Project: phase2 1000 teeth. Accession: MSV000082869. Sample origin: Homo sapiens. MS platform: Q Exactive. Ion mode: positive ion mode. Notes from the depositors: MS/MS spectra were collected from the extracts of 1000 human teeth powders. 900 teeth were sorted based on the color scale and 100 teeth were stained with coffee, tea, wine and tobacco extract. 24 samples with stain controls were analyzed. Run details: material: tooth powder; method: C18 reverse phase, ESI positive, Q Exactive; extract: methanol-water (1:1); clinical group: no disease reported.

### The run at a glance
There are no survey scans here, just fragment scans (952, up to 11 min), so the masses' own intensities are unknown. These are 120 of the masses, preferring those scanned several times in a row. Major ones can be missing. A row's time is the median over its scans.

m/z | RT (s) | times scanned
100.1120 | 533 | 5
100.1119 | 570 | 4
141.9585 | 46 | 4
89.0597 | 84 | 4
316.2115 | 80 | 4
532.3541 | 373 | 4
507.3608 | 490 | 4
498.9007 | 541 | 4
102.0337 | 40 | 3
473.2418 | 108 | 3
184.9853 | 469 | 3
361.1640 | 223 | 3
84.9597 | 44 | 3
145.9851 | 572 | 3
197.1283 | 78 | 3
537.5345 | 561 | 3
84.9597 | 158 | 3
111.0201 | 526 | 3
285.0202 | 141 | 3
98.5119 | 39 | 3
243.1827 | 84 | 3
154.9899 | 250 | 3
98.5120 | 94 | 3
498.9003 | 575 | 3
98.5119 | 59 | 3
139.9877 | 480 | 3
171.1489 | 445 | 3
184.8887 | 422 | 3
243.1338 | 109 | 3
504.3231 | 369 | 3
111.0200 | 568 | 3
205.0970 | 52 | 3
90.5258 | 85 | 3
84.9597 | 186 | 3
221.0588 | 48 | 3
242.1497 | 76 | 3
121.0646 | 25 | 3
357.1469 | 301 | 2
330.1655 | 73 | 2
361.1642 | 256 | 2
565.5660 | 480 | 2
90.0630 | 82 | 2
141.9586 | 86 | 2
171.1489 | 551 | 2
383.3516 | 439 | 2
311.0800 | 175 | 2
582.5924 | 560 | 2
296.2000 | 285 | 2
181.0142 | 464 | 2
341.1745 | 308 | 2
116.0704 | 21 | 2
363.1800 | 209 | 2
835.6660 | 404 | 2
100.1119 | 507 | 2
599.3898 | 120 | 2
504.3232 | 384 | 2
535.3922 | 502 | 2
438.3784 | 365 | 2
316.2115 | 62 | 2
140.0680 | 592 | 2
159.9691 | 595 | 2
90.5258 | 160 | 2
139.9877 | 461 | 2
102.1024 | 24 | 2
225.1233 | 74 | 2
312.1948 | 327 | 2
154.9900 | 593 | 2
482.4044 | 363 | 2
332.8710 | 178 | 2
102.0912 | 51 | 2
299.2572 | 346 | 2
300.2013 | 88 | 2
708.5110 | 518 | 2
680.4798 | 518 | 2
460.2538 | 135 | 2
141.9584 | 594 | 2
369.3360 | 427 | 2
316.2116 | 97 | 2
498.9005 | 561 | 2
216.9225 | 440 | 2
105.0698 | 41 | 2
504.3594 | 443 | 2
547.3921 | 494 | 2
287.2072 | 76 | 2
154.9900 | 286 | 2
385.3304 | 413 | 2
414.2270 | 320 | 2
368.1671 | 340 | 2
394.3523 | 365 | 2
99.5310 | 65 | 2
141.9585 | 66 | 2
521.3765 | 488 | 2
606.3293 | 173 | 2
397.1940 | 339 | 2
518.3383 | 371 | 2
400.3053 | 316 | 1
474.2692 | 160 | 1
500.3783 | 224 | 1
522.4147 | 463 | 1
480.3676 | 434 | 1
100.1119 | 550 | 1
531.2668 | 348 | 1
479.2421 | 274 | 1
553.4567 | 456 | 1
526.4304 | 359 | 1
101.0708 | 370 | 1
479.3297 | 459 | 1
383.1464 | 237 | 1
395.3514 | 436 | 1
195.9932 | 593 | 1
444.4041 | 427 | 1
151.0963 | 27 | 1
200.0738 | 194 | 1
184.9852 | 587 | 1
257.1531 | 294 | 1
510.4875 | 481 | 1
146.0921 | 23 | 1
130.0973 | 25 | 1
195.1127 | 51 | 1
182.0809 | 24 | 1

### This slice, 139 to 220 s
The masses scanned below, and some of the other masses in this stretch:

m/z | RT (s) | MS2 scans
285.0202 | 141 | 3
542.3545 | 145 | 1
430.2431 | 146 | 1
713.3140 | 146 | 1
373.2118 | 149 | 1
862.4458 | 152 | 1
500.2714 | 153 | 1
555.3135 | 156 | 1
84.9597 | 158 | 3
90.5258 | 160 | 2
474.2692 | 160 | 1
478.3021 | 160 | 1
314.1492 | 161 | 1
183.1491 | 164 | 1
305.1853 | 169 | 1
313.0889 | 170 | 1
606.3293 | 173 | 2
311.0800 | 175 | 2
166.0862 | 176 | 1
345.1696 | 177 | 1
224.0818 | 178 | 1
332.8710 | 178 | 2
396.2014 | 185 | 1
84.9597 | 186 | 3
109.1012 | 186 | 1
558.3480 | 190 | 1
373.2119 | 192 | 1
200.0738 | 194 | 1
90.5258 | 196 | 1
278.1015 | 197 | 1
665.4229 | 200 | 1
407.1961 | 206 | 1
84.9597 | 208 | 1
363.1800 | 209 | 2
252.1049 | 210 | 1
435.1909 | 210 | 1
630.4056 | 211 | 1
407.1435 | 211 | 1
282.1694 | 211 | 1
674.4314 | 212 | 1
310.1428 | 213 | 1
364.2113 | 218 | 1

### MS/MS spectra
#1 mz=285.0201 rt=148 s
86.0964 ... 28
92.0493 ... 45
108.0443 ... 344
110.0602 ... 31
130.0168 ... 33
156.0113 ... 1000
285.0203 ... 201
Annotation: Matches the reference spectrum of Sulfachloropyridazine. Formula C10H9ClN4O2S, ion [M+H]+, structure Nc1ccc(S(=O)(=O)Nc2ccc(Cl)nn2)cc1.

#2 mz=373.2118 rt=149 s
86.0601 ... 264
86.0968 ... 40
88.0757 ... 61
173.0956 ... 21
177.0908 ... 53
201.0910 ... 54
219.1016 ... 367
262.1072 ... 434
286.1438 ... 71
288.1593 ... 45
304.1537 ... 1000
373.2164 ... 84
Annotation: Best formula C21H28N2O4 as [M+H]+; not identified further.

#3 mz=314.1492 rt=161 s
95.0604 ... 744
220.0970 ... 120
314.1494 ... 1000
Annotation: C17H20N3O3+; most likely C17H19N3O3 as [M+H]+. No structure assigned. Estimated probability 0.90.

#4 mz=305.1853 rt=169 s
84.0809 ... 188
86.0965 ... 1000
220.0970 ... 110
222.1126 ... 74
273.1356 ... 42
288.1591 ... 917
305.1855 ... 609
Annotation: Ion formula C17H25N2O3+; adduct and structure open. Estimated probability 0.96.

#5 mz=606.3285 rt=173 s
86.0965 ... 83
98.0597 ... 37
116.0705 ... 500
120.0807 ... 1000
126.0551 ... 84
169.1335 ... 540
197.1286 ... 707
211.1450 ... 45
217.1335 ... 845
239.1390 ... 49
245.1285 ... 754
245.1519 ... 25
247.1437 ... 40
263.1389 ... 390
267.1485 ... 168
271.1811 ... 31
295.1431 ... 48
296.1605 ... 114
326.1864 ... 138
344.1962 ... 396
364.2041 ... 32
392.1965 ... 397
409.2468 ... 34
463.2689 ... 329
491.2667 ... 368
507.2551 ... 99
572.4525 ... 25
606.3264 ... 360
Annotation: C33H44N5O6+; most likely C33H43N5O6 as [M+H]+. No structure assigned. Estimated probability 1.00.
Candidates for C33H43N5O6 [M+H]+, with the chance of each:
  CC(C)C(N)C(=O)N1CCCC1C(=O)NC(Cc1ccccc1)C(=O)NC(Cc1ccccc1)C(=O)N1CCCC1C(=O)O (in silico) 0.22
  something else 0.78

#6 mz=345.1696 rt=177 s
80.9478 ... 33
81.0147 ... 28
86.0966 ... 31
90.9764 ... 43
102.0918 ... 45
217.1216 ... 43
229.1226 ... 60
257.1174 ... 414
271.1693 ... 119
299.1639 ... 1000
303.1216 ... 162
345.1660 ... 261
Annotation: Ion formula C20H25O5+; adduct and structure open. Estimated probability 0.99.

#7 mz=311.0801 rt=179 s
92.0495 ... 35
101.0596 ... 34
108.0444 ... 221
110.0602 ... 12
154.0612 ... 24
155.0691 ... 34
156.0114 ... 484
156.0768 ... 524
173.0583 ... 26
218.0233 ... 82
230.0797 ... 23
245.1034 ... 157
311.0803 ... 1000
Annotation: Putatively Sulfadimethoxine (C12H14N4O4S, [M+H]+): COc1cc(NS(=O)(=O)c2ccc(N)cc2)nc(OC)n1

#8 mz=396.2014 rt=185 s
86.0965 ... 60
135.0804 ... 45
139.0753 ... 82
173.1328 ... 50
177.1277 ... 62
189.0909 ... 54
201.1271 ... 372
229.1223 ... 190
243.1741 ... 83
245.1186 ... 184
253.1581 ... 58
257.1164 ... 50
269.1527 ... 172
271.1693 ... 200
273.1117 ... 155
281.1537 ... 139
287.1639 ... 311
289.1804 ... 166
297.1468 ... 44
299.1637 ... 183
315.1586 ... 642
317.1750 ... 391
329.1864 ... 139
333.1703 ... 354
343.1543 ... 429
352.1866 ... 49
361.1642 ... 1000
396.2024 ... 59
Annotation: C20H30NO7+; most likely C20H26O7 as [M+NH4]+. No structure assigned. Estimated probability 0.98.
Candidates for C20H26O7 [M+NH4]+, with the chance of each:
  Viburspiran, CCCCCC1C2C(=O)OC(=O)C23CCC12C(=O)OC(=O)C2CC(C)C3O 0.05
  CC1COC23C4=CC(C(C)O)C2(C1)OC(=O)C3C1(O)OC(C)(CC1C)C4=O 0.04
  Homoabyssomicin A, CC1CC23OC(=O)C4C5(O)OC(C)(CC5C)C(=O)C5CC2C(O)C1(C)OC543 0.04
  something else 0.87

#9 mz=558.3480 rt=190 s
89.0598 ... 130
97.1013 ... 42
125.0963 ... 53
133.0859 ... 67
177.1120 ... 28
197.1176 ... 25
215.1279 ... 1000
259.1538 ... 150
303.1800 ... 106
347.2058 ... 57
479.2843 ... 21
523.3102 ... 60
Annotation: C25H52NO12+; most likely C25H48O12 as [M+NH4]+. No structure assigned. Estimated probability 1.00.
Candidates for C25H48O12 [M+NH4]+, with the chance of each:
  O=C(O)CCCCCCCC(=O)OCCOCCOCCOCCOCCOCCOCCOCCO (in silico) 0.13
  O=C(CCCCCCCC(=O)OCCOCCOCCOCCO)OCCOCCOCCOCCO (in silico) 0.09
  something else 0.78

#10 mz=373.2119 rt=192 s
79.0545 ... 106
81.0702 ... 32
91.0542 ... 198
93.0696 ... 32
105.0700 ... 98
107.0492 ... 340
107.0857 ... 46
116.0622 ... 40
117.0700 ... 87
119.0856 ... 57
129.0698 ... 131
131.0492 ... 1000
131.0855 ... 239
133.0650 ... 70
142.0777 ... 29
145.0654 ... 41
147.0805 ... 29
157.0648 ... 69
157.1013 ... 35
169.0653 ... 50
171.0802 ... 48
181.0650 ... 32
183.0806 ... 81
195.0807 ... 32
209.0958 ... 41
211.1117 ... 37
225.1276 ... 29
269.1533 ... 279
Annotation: Ion formula probably C21H29N2O4+. Estimated probability 0.70.

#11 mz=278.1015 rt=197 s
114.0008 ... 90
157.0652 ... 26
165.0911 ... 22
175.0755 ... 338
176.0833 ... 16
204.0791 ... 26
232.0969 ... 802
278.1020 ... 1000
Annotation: Ion formula probably C14H16NO5+. Estimated probability 0.82.

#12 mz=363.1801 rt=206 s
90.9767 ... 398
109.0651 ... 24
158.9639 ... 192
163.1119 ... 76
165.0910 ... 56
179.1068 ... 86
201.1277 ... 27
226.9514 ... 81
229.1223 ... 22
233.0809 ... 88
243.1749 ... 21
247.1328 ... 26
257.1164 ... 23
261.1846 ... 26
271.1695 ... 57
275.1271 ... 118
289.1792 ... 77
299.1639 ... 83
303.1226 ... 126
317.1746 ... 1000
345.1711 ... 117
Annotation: C20H27O6+; most likely C20H26O6 as [M+H]+. No structure assigned. Estimated probability 0.95.

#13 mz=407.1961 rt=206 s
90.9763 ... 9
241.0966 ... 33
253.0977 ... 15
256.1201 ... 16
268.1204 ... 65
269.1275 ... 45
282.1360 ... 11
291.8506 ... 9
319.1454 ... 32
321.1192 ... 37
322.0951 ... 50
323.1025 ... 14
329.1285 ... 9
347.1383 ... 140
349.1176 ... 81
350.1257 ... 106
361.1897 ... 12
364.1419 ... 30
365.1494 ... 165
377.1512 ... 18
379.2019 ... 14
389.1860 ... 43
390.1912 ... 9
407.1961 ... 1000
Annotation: Ion formula C24H27N2O4+; adduct and structure open. Estimated probability 0.98.

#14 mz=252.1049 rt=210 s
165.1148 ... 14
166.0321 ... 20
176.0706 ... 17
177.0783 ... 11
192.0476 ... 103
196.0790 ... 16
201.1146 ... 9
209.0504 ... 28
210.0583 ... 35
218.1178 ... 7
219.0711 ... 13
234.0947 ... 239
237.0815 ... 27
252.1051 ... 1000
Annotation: C13H18NO2S+; most likely C13H17NO2S as [M+H]+. No structure assigned. Estimated probability 0.95.

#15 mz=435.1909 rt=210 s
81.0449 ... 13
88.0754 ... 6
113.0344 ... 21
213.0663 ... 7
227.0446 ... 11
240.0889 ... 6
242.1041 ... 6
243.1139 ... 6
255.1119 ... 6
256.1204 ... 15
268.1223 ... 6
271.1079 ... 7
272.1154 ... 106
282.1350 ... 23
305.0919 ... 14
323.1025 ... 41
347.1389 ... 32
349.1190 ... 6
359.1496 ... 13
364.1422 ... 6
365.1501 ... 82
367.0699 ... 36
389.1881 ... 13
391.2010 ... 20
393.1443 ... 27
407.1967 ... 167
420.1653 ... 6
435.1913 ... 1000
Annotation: Ion formula C25H27N2O5+; adduct and structure open. Estimated probability 0.92.

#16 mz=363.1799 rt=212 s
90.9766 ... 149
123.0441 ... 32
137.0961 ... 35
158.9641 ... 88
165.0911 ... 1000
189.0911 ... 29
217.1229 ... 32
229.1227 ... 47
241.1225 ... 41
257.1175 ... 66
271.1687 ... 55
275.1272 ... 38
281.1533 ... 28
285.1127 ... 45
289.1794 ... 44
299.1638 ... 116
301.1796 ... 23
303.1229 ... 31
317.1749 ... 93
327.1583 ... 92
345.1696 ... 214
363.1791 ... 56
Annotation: C20H27O6+; most likely C20H26O6 as [M+H]+. No structure assigned. Estimated probability 0.92.

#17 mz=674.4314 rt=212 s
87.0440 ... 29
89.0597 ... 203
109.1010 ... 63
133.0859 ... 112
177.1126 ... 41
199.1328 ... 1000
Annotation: C31H64NO14+; most likely C31H60O14 as [M+NH4]+. No structure assigned. Estimated probability 0.76.

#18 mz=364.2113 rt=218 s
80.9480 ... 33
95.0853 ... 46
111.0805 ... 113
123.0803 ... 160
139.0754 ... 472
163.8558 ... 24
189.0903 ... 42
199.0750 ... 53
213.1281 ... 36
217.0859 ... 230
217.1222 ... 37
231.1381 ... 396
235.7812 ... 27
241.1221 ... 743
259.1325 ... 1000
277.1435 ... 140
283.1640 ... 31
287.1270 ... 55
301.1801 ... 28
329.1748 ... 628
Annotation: C20H30NO5+; most likely C20H26O5 as [M+NH4]+. No structure assigned. Estimated probability 0.99.

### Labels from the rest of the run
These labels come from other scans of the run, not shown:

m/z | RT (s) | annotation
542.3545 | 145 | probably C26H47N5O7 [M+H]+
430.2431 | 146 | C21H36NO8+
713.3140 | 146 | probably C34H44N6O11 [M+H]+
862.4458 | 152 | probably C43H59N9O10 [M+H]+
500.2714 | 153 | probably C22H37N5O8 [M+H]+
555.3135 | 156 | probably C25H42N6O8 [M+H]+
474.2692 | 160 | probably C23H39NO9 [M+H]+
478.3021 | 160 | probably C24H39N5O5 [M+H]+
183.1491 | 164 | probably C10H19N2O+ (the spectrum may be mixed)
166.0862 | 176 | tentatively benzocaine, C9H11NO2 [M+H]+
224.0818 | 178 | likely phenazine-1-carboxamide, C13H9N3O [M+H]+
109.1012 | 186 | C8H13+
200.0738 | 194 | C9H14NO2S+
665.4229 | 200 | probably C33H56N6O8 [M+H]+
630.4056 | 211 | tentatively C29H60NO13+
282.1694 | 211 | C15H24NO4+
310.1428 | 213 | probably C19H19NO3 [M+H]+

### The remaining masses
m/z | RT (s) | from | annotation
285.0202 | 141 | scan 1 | putatively Sulfachloropyridazine, C10H9ClN4O2S [M+H]+, often an added standard
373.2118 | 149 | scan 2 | probably C21H28N2O4 [M+H]+
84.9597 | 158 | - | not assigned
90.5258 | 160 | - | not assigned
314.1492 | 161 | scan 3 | probably C17H19N3O3 [M+H]+
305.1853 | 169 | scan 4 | C17H25N2O3+
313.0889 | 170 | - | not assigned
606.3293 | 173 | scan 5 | probably C33H43N5O6 [M+H]+
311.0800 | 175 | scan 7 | putatively Sulfadimethoxine, C12H14N4O4S [M+H]+, often an added standard
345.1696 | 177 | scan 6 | C20H25O5+
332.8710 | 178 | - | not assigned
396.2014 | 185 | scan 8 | probably C20H26O7 [M+NH4]+
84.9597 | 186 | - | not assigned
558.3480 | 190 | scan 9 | probably C25H48O12 [M+NH4]+
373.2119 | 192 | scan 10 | tentatively C21H29N2O4+
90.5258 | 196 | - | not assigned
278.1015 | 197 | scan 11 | tentatively C14H16NO5+
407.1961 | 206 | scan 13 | C24H27N2O4+
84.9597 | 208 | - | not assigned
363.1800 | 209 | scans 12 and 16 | probably C20H26O6 [M+H]+
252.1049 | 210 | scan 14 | probably C13H17NO2S [M+H]+
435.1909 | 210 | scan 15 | C25H27N2O5+
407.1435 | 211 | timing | probably [M+2Na-H]+ of the molecule that gives 363.1800 (C20H26O6)
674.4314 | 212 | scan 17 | probably C31H60O14 [M+NH4]+
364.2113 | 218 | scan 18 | probably C20H26O5 [M+NH4]+

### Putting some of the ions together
- At 209 s, 2 masses probably come from one molecule, C20H26O6: 363.1800 [M+H]+ and 407.1435 [M+2Na-H]+.